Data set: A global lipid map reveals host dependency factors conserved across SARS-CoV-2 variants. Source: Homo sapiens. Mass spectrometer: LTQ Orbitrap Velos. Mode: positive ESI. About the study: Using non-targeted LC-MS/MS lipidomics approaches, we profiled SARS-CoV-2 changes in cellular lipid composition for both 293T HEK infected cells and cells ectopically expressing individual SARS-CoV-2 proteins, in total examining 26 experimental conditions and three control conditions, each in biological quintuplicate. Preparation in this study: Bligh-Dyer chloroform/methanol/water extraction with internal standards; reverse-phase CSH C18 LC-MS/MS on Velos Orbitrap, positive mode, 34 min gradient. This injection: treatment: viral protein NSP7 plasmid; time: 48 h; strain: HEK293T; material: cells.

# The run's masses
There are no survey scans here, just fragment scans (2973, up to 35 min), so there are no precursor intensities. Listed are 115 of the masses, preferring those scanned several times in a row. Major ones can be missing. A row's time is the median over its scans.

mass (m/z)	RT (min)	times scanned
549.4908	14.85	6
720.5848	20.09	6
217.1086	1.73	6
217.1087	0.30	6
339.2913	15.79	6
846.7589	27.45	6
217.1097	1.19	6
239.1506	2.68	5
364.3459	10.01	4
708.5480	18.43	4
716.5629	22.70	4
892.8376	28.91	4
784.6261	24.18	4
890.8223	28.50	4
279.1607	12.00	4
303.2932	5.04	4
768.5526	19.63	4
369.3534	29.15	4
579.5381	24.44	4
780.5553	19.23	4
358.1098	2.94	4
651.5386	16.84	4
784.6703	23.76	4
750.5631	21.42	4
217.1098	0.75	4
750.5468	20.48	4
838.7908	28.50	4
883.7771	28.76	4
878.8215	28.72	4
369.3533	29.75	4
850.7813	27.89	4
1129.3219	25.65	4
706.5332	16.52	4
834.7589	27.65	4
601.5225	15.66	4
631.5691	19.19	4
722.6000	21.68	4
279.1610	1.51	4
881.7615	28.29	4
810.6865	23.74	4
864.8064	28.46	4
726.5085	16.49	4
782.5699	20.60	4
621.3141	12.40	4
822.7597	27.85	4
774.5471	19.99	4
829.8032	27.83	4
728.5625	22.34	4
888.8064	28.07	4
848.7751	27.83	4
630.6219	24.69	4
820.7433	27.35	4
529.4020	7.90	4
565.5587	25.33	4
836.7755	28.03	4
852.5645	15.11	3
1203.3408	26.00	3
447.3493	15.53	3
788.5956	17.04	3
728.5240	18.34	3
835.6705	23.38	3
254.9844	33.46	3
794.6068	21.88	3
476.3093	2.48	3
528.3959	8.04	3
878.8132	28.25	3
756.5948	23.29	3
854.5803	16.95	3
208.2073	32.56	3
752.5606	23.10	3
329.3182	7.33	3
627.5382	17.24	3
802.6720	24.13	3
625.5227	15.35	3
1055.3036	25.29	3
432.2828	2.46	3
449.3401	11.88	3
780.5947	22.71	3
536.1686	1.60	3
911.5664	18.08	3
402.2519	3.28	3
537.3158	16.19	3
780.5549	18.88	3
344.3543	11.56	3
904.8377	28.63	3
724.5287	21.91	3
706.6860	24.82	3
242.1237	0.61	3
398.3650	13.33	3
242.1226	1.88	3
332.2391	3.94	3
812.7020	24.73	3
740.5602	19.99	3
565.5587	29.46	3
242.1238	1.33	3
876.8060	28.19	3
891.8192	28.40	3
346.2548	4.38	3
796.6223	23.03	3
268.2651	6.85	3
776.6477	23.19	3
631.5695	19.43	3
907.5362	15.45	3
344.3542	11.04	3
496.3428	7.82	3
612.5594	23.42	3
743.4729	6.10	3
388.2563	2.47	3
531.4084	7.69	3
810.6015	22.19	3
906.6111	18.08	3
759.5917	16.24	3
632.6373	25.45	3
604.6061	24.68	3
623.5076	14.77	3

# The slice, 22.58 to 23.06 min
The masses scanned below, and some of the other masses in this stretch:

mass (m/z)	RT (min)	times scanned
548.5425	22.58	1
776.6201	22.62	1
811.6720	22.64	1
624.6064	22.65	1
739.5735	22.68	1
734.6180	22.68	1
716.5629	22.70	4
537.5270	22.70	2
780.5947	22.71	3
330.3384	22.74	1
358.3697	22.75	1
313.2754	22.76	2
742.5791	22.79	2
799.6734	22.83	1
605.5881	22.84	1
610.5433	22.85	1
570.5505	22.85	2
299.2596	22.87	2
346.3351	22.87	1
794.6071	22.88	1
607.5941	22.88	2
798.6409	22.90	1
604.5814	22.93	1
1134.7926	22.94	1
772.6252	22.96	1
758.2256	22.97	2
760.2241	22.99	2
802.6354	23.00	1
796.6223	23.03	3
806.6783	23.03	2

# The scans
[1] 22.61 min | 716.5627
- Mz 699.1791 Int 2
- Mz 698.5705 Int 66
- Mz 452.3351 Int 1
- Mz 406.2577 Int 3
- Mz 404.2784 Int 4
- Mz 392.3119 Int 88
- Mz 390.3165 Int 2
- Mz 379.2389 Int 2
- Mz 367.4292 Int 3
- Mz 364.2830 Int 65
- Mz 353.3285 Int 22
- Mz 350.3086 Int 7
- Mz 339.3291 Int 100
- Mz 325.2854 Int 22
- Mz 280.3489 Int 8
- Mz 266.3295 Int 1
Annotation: The ion is C40H79NO7P+. This scan alone may not settle the call.

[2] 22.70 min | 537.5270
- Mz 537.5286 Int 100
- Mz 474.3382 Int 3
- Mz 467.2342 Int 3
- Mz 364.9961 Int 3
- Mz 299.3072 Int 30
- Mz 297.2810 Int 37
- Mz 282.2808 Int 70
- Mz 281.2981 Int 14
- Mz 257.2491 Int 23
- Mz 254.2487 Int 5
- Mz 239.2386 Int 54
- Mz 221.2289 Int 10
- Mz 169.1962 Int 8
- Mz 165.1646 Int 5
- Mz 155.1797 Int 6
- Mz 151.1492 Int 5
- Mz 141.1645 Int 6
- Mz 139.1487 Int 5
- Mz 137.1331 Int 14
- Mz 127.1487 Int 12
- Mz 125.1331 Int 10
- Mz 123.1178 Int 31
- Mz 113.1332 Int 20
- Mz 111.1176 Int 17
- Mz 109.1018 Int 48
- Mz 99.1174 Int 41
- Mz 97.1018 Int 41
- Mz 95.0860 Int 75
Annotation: Fragments with one fitting formula: 169.1962 C12H25+, 165.1646 C12H21+, 151.1492 C11H19+, 141.1645 C10H21+, 139.1487 C10H19+, 137.1331 C10H17+, 127.1487 C9H19+, 125.1331 C9H17+, 123.1178 C9H15+, 113.1332 C8H17+, 111.1176 C8H15+, 109.1018 C8H13+, 99.1174 C7H15+, 97.1018 C7H13+, 95.0860 C7H11+. No formula scored well. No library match.

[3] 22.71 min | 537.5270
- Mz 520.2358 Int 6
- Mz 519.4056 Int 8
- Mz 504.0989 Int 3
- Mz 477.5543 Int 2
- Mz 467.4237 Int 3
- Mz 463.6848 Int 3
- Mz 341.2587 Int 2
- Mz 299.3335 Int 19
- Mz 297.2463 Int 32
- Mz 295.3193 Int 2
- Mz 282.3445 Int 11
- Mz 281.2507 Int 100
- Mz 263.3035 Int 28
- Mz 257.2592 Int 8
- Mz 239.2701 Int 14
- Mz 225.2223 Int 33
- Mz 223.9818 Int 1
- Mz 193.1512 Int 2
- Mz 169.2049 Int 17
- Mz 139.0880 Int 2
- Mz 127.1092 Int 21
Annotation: Tentative composition C35H69O3+. Some main peaks are unassigned, so the spectrum may be mixed.

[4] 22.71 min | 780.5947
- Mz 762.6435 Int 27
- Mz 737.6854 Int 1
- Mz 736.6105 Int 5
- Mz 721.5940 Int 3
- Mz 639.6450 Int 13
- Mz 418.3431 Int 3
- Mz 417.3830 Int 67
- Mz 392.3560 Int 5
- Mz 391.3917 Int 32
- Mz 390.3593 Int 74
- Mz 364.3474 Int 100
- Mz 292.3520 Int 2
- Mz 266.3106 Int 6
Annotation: Tentative composition C45H83NO7P+.

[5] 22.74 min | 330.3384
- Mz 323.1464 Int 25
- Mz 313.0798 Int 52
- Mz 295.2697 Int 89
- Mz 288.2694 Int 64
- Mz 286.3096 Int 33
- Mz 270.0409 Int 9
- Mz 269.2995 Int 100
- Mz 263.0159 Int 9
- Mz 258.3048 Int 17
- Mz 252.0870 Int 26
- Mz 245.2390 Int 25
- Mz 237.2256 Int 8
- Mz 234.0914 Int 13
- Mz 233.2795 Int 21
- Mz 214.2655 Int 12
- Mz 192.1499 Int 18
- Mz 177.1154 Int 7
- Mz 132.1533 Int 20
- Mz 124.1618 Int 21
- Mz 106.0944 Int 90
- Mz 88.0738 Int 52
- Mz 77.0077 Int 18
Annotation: Tentative composition C20H44NO2+. Some main peaks are unassigned, so the spectrum may be mixed.

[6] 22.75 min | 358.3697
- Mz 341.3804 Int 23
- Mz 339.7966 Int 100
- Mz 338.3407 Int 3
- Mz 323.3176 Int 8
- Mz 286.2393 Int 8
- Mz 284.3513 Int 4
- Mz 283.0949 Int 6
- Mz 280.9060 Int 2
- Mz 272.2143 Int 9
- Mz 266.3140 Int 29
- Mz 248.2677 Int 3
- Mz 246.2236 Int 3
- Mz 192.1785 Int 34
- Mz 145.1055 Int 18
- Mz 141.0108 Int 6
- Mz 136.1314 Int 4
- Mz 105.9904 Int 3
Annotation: Tentative composition C22H48NO2+. Some main peaks are unassigned, so the spectrum may be mixed.

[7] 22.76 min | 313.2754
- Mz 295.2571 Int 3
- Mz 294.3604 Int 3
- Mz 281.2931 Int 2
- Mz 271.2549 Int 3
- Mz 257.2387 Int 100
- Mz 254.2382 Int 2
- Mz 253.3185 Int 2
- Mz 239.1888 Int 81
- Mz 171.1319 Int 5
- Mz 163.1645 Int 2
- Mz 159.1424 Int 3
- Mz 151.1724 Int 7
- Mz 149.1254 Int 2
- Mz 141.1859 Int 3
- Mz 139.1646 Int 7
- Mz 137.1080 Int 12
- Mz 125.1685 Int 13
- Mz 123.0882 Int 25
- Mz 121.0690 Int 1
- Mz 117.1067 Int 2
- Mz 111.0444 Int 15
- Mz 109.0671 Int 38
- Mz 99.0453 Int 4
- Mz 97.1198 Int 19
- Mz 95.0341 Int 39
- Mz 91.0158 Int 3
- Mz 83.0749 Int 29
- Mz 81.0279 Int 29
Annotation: The ion is C19H37O3+. This scan alone may not settle the call. Some main peaks are unassigned, so the spectrum may be mixed.

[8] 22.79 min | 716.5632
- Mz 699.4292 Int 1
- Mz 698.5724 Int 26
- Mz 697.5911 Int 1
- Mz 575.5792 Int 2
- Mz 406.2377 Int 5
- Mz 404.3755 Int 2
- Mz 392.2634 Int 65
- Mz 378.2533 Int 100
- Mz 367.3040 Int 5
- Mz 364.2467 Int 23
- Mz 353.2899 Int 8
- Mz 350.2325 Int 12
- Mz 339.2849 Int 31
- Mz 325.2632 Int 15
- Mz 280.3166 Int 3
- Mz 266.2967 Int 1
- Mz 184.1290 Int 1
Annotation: Tentative composition C40H79NO7P+.

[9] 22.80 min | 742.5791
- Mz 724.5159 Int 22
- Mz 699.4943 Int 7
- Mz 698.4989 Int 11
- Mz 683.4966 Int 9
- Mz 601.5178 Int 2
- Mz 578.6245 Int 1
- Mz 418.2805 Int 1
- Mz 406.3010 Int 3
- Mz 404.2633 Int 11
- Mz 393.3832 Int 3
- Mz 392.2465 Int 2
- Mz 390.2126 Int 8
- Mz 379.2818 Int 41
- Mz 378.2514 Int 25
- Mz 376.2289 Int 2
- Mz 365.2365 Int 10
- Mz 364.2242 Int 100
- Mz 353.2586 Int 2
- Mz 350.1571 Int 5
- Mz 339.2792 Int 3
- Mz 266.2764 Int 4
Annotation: The ion is C42H81NO7P+. This scan alone may not settle the call.

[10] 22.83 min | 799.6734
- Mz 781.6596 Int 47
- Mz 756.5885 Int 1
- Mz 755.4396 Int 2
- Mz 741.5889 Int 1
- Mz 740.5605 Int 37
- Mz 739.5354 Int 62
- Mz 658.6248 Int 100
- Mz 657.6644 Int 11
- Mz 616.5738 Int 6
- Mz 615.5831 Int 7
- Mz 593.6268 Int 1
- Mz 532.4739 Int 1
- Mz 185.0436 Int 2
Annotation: Tentative composition C46H92N2O6P+. This scan alone may not settle the call.

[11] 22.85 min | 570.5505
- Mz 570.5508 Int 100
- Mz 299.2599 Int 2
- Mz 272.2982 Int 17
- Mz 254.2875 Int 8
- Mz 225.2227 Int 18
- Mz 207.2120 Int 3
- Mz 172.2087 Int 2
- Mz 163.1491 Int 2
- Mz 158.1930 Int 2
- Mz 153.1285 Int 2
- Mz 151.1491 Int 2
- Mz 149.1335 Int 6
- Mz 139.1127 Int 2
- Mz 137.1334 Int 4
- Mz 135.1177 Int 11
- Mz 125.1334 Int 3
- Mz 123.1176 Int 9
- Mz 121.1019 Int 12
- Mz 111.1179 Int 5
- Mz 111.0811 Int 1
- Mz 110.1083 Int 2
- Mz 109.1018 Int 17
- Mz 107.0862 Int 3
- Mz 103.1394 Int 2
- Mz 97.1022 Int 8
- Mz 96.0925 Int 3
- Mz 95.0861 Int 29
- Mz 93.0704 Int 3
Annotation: Tentative composition C35H72NO4+. This scan alone may not settle the call. Confidence 0.60.
Annotated peaks:
  93.0704 C7H9+
  95.0861 C7H11+
  97.1022 C7H13+
  107.0862 C8H11+
  109.1018 C8H13+
  111.0811 C7H11O+
  111.1179 C8H15+
  121.1019 C9H13+
  123.1176 C9H15+
  125.1334 C9H17+
  135.1177 C10H15+
  137.1334 C10H17+
  139.1127 C9H15O+
  149.1335 C11H17+
  151.1491 C11H19+
  153.1285 C10H17O+
  163.1491 C12H19+
  207.2120 C15H27+
  225.2227 C15H29O+
  299.2599 C18H35O3+
  570.5508 C35H72NO4+ precursor

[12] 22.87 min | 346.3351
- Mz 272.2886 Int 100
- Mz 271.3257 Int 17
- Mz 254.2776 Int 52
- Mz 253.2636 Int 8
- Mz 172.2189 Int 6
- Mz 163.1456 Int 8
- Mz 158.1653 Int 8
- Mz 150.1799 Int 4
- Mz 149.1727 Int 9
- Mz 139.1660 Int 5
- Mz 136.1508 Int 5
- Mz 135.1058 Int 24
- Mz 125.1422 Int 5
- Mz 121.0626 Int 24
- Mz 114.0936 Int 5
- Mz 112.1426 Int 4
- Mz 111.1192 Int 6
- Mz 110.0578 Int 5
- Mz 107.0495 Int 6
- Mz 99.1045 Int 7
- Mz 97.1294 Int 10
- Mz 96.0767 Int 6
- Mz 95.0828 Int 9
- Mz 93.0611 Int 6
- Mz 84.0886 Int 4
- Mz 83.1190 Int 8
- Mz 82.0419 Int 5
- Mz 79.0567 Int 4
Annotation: Fragments with one fitting formula: 107.0495 C7H7O+. No formula scored well. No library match.

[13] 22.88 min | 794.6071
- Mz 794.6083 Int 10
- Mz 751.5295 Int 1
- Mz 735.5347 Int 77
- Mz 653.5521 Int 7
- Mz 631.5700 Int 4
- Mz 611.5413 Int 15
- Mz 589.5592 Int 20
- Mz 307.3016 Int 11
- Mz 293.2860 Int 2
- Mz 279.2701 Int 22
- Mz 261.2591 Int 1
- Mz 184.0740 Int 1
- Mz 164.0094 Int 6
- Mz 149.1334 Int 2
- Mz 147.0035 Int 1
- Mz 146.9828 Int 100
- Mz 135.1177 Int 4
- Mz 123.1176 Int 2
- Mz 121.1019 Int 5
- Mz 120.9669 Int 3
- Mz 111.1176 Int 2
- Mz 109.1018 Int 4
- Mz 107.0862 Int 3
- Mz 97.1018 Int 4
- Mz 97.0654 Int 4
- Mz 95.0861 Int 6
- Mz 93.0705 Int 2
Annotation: A weak lead: PC O-36:2, C44H86NO7P, [M+Na]+. Confidence 0.65.
Annotated peaks:
  95.0861 C7H11+
  97.1018 C7H13+
  109.1018 C8H13+
  121.1019 C9H13+
  135.1177 C10H15+
  146.9828 C2H5NaO4P+
  164.0094 C2H8NNaO4P+
  279.2701 C19H35O+
  307.3016 C21H39O+
  589.5592 C39H73O3+
  631.5700 C41H75O4+
  735.5347 C41H77NaO7P+
  794.6083 C44H86NNaO7P+ precursor

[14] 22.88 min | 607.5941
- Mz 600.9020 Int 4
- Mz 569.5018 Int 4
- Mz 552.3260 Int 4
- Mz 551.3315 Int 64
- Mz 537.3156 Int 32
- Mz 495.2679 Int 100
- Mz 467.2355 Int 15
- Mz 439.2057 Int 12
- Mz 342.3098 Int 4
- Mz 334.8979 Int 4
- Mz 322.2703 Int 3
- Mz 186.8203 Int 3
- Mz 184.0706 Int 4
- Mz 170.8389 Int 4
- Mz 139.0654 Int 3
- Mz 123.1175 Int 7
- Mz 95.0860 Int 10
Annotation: Fragments with one fitting formula: 123.1175 C9H15+, 95.0860 C7H11+. No formula scored well. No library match.

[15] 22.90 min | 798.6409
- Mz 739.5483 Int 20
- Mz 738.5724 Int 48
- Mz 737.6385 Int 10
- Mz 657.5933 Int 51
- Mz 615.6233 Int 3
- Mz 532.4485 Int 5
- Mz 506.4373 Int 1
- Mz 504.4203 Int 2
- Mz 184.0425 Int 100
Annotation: Tentative composition C46H89NO7P+.

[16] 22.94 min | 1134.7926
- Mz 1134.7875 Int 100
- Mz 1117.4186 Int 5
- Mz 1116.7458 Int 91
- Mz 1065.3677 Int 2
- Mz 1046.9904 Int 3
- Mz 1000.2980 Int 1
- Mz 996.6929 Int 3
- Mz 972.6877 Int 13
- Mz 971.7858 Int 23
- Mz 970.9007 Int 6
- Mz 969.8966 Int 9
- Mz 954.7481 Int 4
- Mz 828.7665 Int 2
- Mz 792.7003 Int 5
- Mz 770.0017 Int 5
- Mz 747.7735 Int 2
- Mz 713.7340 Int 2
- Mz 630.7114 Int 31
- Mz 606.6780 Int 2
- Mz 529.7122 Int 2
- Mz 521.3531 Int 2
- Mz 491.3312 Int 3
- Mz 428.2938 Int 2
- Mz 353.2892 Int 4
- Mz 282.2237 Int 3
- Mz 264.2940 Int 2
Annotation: Tentative composition C60H112NO18+. This scan alone may not settle the call.

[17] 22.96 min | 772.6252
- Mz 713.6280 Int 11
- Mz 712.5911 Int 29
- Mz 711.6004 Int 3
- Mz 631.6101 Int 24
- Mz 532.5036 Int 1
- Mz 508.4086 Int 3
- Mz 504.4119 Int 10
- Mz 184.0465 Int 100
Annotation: Tentative composition C44H87NO7P+.

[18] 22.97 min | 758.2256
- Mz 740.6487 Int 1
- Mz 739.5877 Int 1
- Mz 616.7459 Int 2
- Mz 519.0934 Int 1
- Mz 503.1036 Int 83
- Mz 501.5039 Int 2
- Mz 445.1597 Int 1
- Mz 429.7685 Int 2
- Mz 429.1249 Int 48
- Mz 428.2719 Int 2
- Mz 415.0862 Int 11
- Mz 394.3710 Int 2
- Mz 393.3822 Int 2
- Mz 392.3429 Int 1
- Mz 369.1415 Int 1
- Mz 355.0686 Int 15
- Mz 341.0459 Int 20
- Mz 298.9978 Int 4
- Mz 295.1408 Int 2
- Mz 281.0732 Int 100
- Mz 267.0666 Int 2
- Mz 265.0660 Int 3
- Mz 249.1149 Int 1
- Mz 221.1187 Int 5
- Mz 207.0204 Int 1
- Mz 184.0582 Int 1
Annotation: Reads as siloxane background ion. This scan alone may not settle the call. Confidence 0.93.

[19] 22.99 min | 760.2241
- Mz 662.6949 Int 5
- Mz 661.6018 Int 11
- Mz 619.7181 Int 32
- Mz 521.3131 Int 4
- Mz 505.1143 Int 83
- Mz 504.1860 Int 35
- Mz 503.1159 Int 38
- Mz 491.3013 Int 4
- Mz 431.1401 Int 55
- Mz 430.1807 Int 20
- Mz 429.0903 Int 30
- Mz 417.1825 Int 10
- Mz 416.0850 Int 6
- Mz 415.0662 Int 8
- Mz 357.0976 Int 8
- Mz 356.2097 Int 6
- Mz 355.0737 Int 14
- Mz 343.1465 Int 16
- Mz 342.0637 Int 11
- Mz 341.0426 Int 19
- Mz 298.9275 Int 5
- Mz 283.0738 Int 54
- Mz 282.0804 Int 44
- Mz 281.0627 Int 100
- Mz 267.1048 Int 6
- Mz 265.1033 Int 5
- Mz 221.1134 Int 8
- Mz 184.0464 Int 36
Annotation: Reads as siloxane background ion. This scan alone may not settle the call. Confidence 0.93.

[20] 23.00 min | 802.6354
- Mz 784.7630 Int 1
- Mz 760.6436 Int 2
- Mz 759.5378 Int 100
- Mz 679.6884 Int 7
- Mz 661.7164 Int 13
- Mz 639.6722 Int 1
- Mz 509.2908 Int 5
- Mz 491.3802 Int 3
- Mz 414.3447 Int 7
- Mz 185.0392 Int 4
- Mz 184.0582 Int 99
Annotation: Tentative composition C45H89NO8P+. Some main peaks are unassigned, so the spectrum may be mixed.

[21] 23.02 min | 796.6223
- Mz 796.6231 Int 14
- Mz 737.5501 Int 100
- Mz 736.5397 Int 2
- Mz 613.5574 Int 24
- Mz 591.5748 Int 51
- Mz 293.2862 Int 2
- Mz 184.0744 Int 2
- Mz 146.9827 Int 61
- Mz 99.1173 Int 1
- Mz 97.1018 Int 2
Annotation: Tentative composition C44H88NNaO7P+. Confidence 0.80. Likely class: Glycerophospholipids.
Annotated peaks:
  146.9827 C2H5NaO4P+
  591.5748 C39H75O3+
  737.5501 C41H79NaO7P+
  796.6231 C44H88NNaO7P+ precursor

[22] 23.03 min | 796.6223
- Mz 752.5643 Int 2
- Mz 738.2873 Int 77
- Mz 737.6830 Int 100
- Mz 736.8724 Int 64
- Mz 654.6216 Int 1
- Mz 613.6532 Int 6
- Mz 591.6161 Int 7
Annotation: Tentative composition C44H88NNaO7P+. This scan alone may not settle the call. Some main peaks are unassigned, so the spectrum may be mixed.

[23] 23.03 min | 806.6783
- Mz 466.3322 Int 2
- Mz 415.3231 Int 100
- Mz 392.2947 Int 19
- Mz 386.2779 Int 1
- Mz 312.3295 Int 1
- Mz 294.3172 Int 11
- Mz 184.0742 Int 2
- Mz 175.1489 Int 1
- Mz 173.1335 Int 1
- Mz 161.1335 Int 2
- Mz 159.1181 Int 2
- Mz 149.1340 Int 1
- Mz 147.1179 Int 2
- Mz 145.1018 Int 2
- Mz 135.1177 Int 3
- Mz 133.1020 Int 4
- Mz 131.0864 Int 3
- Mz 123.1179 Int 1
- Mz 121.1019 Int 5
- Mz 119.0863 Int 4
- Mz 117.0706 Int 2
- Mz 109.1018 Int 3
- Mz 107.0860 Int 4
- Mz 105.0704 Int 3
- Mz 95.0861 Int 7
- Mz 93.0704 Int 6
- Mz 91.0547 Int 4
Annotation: Fragments with one fitting formula: 121.1019 C9H13+, 95.0861 C7H11+, 93.0704 C7H9+. No formula scored well. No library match.

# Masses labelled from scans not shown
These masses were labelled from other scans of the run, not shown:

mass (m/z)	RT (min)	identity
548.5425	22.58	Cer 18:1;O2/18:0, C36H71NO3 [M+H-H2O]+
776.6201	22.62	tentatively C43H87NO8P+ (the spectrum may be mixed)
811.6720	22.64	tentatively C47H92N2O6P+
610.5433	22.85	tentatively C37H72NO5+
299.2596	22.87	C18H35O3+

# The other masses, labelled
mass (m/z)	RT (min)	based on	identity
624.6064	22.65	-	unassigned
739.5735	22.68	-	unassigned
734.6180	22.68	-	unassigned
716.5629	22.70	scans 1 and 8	probably C40H79NO7P+
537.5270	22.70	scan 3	tentatively C35H69O3+ (the spectrum may be mixed)
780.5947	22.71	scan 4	tentatively C45H83NO7P+
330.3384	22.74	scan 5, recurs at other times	tentatively C20H44NO2+ (the spectrum may be mixed) (perhaps background, or a peak's tail)
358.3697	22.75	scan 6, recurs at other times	tentatively C22H48NO2+ (the spectrum may be mixed) (perhaps background, or a peak's tail)
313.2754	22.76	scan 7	probably C19H37O3+ (the spectrum may be mixed)
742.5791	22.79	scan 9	probably C42H81NO7P+
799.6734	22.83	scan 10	tentatively C46H92N2O6P+
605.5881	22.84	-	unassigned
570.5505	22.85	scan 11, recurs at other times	tentatively C35H72NO4+ (perhaps background, or a peak's tail)
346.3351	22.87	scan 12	unassigned
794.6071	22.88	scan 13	tentatively PC O-36:2, C44H86NO7P [M+Na]+
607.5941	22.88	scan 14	unassigned
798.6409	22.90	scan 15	tentatively C46H89NO7P+
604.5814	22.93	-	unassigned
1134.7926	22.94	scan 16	tentatively C60H112NO18+
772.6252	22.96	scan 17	tentatively C44H87NO7P+
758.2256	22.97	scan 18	probably a siloxane background ion
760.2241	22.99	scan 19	probably a siloxane background ion
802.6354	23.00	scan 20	tentatively C45H89NO8P+ (the spectrum may be mixed)
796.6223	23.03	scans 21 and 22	tentatively C44H88NNaO7P+
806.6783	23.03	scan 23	unassigned